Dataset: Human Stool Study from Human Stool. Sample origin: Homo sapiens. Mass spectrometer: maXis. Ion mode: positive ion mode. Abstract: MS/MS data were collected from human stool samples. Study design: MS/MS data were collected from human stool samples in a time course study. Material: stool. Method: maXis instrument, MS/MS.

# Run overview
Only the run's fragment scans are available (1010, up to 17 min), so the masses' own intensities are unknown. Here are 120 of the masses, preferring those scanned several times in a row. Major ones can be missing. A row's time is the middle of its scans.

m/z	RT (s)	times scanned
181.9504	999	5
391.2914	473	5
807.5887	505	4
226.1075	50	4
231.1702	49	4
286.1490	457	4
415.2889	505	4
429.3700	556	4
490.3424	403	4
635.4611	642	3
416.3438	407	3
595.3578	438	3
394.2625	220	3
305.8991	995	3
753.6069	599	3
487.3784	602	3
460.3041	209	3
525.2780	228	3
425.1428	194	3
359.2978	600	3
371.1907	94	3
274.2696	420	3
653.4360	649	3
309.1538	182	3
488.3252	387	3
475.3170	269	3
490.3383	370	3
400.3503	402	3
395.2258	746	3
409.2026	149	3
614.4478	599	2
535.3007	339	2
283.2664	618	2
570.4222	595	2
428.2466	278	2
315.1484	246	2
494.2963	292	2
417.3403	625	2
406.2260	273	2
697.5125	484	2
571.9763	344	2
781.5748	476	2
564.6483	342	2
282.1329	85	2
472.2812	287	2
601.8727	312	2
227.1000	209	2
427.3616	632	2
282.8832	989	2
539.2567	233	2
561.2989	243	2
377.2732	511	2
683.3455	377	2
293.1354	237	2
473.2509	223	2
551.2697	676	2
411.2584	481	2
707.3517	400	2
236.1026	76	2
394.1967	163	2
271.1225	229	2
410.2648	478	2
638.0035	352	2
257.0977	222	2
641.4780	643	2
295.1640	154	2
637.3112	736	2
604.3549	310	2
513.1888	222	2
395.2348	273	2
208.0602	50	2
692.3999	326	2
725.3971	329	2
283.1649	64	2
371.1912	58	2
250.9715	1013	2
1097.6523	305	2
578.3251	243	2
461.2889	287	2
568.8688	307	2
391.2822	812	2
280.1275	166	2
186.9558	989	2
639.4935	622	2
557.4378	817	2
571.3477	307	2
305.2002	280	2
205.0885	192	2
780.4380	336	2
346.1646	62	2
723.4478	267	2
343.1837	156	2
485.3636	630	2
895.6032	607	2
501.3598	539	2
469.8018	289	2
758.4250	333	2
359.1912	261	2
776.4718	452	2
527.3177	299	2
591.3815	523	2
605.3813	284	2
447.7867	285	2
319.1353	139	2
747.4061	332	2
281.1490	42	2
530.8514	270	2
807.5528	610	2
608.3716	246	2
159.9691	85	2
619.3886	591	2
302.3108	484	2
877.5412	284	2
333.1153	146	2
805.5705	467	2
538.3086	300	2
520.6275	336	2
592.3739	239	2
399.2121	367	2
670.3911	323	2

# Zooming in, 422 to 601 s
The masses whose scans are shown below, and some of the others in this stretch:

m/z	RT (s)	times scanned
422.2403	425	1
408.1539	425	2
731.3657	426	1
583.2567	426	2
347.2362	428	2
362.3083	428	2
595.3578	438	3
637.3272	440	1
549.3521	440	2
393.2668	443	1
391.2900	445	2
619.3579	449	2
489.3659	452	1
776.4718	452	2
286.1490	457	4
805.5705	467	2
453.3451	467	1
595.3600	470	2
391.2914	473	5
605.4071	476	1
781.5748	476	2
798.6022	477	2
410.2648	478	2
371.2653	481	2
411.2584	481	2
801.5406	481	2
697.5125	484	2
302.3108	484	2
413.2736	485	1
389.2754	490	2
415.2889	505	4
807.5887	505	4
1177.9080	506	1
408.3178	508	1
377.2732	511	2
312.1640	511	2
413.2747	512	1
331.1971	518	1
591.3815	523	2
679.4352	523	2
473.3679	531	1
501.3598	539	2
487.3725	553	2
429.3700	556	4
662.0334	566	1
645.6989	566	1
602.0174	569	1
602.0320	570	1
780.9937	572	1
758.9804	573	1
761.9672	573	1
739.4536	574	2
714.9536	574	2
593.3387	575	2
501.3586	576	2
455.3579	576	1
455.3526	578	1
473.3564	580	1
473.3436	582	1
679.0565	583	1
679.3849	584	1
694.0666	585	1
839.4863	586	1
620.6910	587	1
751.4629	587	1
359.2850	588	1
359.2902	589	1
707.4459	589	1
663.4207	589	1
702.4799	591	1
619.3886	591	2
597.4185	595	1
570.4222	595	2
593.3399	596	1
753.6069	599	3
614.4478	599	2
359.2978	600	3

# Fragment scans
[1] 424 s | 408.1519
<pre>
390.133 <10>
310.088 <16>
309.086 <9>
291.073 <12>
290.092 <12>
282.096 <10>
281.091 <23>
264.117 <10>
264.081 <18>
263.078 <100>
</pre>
C22H22N3O5+; most likely C22H21N3O5 as [M+H]+. No structure assigned. A better scan would help confirm this.
Fragment ions:
- 281.091 = C16H13N2O3+
- 290.092 = C17H12N3O2+
- 309.086 = C17H13N2O4+ loss of C5H9NO
- 310.088 = C21H12NO2+
Structure candidates for C22H21N3O5 [M+H]+, most likely first:
- CC(C)C(NC(=O)c1cc2c([nH]c3ccccc32)c(-c2ccc(CO)o2)n1)C(=O)O (in silico) (0.15)
- other (0.85)

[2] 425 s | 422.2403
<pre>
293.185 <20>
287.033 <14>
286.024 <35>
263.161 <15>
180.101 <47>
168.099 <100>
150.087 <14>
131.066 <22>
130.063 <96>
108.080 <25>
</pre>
C25H32N3O3+; most likely C25H31N3O3 as [M+H]+. No structure assigned.
Fragment ions:
- 108.080 = C7H10N+
- 130.063 = C9H8N+
- 150.087 = C4H12N3O3+
- 180.101 = C10H14NO2+
- 293.185 = C16H25N2O3+

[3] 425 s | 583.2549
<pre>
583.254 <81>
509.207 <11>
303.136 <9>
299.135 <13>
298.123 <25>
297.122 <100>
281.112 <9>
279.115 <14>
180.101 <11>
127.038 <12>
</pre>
Best ion formula, uncertain: C33H35N4O6+.
Fragment ions:
- 281.112 = C13H17N2O5+
- 299.135 = C12H19N4O5+
- 509.207 = C31H29N2O5+ loss of C2H6N2O
- 583.254 = C33H35N4O6+ (precursor)

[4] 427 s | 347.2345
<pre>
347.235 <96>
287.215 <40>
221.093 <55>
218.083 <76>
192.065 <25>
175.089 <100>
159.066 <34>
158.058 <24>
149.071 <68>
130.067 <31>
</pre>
C20H31N2O3+; most likely C20H30N2O3 as [M+H]+. No structure assigned.
Fragment ions:
- 149.071 = C8H9N2O+
- 175.089 = C10H11N2O+
- 192.065 = C10H10NO3+
- 218.083 = C12H12NO3+
- 221.093 = C11H13N2O3+
- 287.215 = C18H27N2O+ loss of C2H4O2
- 347.235 = C20H31N2O3+ (precursor)

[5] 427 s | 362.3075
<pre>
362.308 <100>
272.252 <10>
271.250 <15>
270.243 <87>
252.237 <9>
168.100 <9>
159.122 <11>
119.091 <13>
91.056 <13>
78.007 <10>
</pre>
Best ion formula, uncertain: C23H40NO2+.
Fragment ions:
- 91.056 = C7H7+
- 270.243 = C16H32NO2+ loss of C7H8
- 362.308 = C23H40NO2+ (precursor)

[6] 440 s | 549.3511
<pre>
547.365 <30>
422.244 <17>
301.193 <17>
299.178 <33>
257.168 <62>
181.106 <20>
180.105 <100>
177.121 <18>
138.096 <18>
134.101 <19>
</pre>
Unknown.

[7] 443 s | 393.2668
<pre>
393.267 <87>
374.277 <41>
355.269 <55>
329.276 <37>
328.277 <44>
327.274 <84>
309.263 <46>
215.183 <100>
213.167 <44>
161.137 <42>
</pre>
Best ion formula, uncertain: C23H37O5+. A better scan would help confirm this. Some main peaks are unassigned, so the spectrum may be mixed.

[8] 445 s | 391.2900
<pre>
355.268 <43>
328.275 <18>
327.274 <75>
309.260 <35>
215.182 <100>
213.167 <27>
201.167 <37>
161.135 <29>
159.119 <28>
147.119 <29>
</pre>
Losses from the precursor: 2 H2O to 355.268, CH2O2 + H2O to 327.274. Candidate ion formulas, none certain: C21H43O4S+, score 0.12.

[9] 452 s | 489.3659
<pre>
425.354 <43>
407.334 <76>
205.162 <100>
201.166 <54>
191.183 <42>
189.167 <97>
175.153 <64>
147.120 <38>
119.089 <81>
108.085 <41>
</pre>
Losses from the precursor: CH2O2 + H2O to 425.354.

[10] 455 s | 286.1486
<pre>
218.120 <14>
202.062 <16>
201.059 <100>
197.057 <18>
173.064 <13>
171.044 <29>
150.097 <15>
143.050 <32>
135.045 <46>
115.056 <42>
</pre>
Candidate ion formulas, none certain: C14H24NO3S+, score 0.11.

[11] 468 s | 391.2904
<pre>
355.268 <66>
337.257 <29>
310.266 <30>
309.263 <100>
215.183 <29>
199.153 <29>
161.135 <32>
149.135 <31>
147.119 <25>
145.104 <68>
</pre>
Losses from the precursor: 2 H2O to 355.268, 3 H2O to 337.257.

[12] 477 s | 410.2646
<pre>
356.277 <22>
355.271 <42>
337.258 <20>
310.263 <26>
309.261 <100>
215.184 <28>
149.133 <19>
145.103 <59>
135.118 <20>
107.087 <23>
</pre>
Fragments with one fitting formula: 149.133 C11H17+, 135.118 C10H15+, 107.087 C8H11+.

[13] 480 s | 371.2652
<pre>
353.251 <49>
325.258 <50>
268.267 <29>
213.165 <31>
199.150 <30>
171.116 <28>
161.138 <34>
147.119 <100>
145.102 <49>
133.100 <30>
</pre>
Losses from the precursor: CH2O2 to 325.258.

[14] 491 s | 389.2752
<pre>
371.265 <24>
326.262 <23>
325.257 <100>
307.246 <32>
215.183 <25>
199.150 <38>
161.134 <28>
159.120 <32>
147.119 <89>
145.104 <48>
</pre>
Losses from the precursor: H2O to 371.265, CH2O2 + H2O to 325.257.

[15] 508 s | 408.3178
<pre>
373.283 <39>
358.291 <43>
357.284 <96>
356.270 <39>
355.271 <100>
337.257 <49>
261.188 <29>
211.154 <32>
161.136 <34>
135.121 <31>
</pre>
Losses from the precursor: H2O + NH3 to 373.283.

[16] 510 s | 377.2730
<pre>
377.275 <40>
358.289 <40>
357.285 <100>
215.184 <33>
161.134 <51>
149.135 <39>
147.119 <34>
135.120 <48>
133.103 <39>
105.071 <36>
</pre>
Best ion formula, uncertain: C23H37O4+. A better scan would help confirm this. Some main peaks are unassigned, so the spectrum may be mixed.

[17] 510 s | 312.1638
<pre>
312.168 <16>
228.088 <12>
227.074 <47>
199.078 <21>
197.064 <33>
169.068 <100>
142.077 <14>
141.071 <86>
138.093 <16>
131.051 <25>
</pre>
Best ion formula, uncertain: C16H26NO3S+.
Fragment ions:
- 131.051 = C6H11OS+
- 138.093 = C8H12NO+
- 141.071 = C11H9+
- 169.068 = C9H13OS+
- 197.064 = C10H13O2S+
- 199.078 = C10H15O2S+
- 227.074 = C11H15O3S+ loss of C5H11N

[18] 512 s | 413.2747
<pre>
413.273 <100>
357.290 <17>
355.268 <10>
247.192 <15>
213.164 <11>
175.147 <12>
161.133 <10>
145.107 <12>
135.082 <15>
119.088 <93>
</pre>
Best ion formula, uncertain: C23H38N2NaO3+. This ion alone may not settle the call.

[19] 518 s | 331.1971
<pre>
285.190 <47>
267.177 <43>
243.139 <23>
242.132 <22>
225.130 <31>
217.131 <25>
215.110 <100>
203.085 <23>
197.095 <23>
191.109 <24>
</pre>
Losses from the precursor: CH2O2 to 285.190.

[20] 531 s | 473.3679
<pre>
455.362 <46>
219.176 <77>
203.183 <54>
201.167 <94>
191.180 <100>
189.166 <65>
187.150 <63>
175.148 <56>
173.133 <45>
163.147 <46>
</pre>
Best ion formula, uncertain: C30H49O4+. This ion alone may not settle the call.
Fragment ions:
- 163.147 = C12H19+
- 173.133 = C13H17+
- 175.148 = C13H19+
- 189.166 = C14H21+
- 191.180 = C14H23+
- 219.176 = C15H23O+

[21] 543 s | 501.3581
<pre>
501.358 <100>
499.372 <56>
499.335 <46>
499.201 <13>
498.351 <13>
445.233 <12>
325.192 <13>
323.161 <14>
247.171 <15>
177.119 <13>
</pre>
Best ion formula, uncertain: C31H49O5+. A better scan would help confirm this. Some main peaks are unassigned, so the spectrum may be mixed.

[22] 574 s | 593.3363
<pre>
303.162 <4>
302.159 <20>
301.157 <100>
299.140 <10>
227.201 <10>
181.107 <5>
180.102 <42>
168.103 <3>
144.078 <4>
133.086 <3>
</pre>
Composition C33H45N4O6+; not identified further. Likely class: Tetrapyrroles and derivatives. A better scan would help confirm this.
Fragment ions:
- 144.078 = C5H10N3O2+
- 180.102 = C10H14NO2+
- 227.201 = C14H27O2+

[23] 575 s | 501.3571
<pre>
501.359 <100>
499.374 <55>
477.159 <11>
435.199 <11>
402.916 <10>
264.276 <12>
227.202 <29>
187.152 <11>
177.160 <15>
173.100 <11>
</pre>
Best ion formula, uncertain: C31H49O5+.

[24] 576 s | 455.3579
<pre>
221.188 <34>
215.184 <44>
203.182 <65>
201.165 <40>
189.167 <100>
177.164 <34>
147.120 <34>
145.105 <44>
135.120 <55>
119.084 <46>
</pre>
Unassigned.

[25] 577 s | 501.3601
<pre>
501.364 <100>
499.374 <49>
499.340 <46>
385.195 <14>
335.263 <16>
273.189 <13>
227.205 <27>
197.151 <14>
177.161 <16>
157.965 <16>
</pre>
Not annotated.

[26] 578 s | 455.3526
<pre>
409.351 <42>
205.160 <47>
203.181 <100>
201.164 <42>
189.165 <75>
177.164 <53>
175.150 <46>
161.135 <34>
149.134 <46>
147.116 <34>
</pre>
Composition C30H47O3+; not identified further. Likely class: Prenol lipids.
Fragment ions:
- 147.116 = C11H15+
- 149.134 = C11H17+
- 175.150 = C13H19+
- 177.164 = C13H21+
- 189.165 = C14H21+
- 201.164 = C15H21+
- 203.181 = C15H23+
- 205.160 = C14H21O+
- 409.351 = C29H45O+ loss of CH2O2

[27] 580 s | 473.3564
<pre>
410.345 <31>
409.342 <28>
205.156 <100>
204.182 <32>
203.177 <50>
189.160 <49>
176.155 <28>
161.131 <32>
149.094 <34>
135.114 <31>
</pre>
Losses from the precursor: CH2O2 + H2O to 409.342. Candidate ion formulas, none certain: C25H49N2O6+, score 0.18.

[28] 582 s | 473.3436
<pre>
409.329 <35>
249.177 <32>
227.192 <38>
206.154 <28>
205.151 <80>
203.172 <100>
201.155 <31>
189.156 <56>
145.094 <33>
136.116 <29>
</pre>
Losses from the precursor: CH2O2 + H2O to 409.329.

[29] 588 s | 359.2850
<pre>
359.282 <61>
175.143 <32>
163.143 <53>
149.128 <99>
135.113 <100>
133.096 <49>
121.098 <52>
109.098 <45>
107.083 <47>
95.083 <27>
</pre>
Fragments with one fitting formula: 133.096 C5H13N2O2+.

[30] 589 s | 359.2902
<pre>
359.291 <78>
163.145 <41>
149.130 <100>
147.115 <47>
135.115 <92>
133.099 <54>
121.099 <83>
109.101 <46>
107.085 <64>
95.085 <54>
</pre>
Composition C24H39O2+; not identified further. A better scan would help confirm this.

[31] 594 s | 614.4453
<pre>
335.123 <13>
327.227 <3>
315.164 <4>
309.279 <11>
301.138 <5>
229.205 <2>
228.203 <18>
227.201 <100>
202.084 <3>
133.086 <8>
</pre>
Likely CCCCCCCCCCCC(=O)OCCOCCOCCOCCOCCOCCOCCOCCOCCO or a close isomer (C30H60O11, [M+NH4]+).
Fragment ions:
- 133.086 = C6H13O3+
- 227.201 = C14H27O2+
- 309.279 = C20H37O2+

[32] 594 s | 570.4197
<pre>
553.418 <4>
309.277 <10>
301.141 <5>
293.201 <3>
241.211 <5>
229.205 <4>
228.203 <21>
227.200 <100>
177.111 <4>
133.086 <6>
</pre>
Likely CCCCCCCCCCCC(=O)OCCOCCOCCOCCOCCOCCOCCOCCO or a close isomer (C28H56O10, [M+NH4]+). Likely class: Fatty Acyls.
Fragment ions:
- 133.086 = C6H13O3+
- 227.200 = C14H27O2+
- 309.277 = C20H37O2+

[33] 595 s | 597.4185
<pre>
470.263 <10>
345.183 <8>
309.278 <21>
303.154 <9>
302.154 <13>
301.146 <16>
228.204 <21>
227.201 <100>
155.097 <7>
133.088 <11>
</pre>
Comes out with scan 31, and together they fit one molecule, C30H60O11, as [M+NH4]+ there and [M+H]+ here. Tentatively CCCCCCCCCCCC(=O)OCCOCCOCCOCCOCCOCCOCCOCCOCCO or a related isomer (C30H60O11, [M+H]+).
Fragment ions:
- 227.201 = C14H27O2+
- 309.278 = C20H37O2+

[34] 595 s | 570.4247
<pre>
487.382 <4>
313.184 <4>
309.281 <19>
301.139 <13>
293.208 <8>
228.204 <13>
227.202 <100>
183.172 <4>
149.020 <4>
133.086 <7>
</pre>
Best ion formula, uncertain: C28H60NO10+.
Fragment ions:
- 133.086 = C6H13O3+
- 183.172 = C12H23O+
- 227.202 = C14H27O2+
- 293.208 = C18H29O3+
- 309.281 = C20H37O2+
Structure candidates for C28H56O10 [M+NH4]+, most likely first:
- CCCCCCCCCCCC(=O)OCCOCCOCCOCCOCCOCCOCCOCCO (0.40)
- other (0.60)

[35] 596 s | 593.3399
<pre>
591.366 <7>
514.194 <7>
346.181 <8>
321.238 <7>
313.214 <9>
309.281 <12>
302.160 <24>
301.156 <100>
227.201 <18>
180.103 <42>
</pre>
C33H45N4O6+; most likely C33H44N4O6 as [M+H]+. No structure assigned. A better scan would help confirm this.
Fragment ions:
- 180.103 = C10H14NO2+
- 227.201 = C14H27O2+
- 309.281 = C20H37O2+
- 321.238 = C15H33N2O5+
- 346.181 = C23H24NO2+
Structure candidates for C33H44N4O6 [M+H]+, most likely first:
- CCC1=C(C)C(Cc2[nH]c(Cc3[nH]c(CC4NC(=O)C(C)C4CC)c(C)c3CCC(=O)O)c(CCC(=O)O)c2C)=NC1=O (0.24)
- CCC1=C(C)C(Cc2[nH]c(Cc3[nH]c(CC4NC(=O)C(CC)=C4C)c(C)c3CCC(=O)O)c(CCC(=O)O)c2C)NC1=O (0.04)
- other (0.72)

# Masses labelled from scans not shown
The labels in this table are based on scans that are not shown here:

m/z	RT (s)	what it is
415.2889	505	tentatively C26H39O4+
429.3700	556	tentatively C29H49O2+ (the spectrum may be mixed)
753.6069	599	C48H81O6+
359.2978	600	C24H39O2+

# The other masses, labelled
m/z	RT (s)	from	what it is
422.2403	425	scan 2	probably C25H31N3O3 [M+H]+
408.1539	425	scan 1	probably C22H21N3O5 [M+H]+
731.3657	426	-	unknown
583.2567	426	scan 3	tentatively C33H35N4O6+
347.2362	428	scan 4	probably C20H30N2O3 [M+H]+
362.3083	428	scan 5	tentatively C23H40NO2+
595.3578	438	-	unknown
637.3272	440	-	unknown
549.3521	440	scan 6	unknown
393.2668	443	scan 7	tentatively C23H37O5+ (the spectrum may be mixed)
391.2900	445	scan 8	unknown
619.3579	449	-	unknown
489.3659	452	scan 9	unknown
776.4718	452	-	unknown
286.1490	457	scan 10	unknown
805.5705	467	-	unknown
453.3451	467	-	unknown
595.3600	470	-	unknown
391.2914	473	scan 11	unknown
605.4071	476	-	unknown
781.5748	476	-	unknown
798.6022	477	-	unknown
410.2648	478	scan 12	unknown
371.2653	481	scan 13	unknown
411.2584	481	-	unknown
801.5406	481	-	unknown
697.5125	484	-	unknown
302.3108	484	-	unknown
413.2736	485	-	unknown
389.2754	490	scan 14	unknown
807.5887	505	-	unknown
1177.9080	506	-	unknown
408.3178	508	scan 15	unknown
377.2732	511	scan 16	tentatively C23H37O4+ (the spectrum may be mixed)
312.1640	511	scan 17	tentatively C16H26NO3S+
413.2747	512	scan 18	tentatively C23H38N2NaO3+
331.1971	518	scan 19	unknown
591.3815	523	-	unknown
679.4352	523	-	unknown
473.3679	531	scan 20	tentatively C30H49O4+
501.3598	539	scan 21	tentatively C31H49O5+ (the spectrum may be mixed)
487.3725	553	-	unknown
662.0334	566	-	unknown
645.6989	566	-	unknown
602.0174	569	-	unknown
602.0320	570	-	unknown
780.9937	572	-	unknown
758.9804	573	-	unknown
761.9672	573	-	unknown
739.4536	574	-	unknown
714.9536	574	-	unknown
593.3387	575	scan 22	probably C33H45N4O6+
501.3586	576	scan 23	tentatively C31H49O5+
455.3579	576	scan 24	unknown
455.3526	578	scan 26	C30H47O3+
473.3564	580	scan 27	unknown
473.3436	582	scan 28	unknown
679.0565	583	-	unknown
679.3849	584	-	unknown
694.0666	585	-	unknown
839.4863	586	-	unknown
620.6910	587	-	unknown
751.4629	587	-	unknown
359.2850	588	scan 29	unknown
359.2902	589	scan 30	probably C24H39O2+
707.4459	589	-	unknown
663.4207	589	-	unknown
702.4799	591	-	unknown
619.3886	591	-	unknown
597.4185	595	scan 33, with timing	probably [M+H]+ of the molecule that gives 614.4478 (likely CCCCCCCCCCCC(=O)OCCOCCOCCOCCOCCOCCOCCOCCOCCO or an isomer), usually a lab contaminant
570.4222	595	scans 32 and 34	likely CCCCCCCCCCCC(=O)OCCOCCOCCOCCOCCOCCOCCOCCO or an isomer, C28H56O10 [M+NH4]+, usually a lab contaminant
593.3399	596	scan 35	probably C33H44N4O6 [M+H]+
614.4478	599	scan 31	likely CCCCCCCCCCCC(=O)OCCOCCOCCOCCOCCOCCOCCOCCOCCO or an isomer, C30H60O11 [M+NH4]+, usually a lab contaminant

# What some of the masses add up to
- At 599 s, 2 masses probably come from one molecule, likely CCCCCCCCCCCC(=O)OCCOCCOCCOCCOCCOCCOCCOCCOCCO or an isomer (C30H60O11), usually a lab contaminant: 614.4478 [M+NH4]+ and 597.4185 [M+H]+.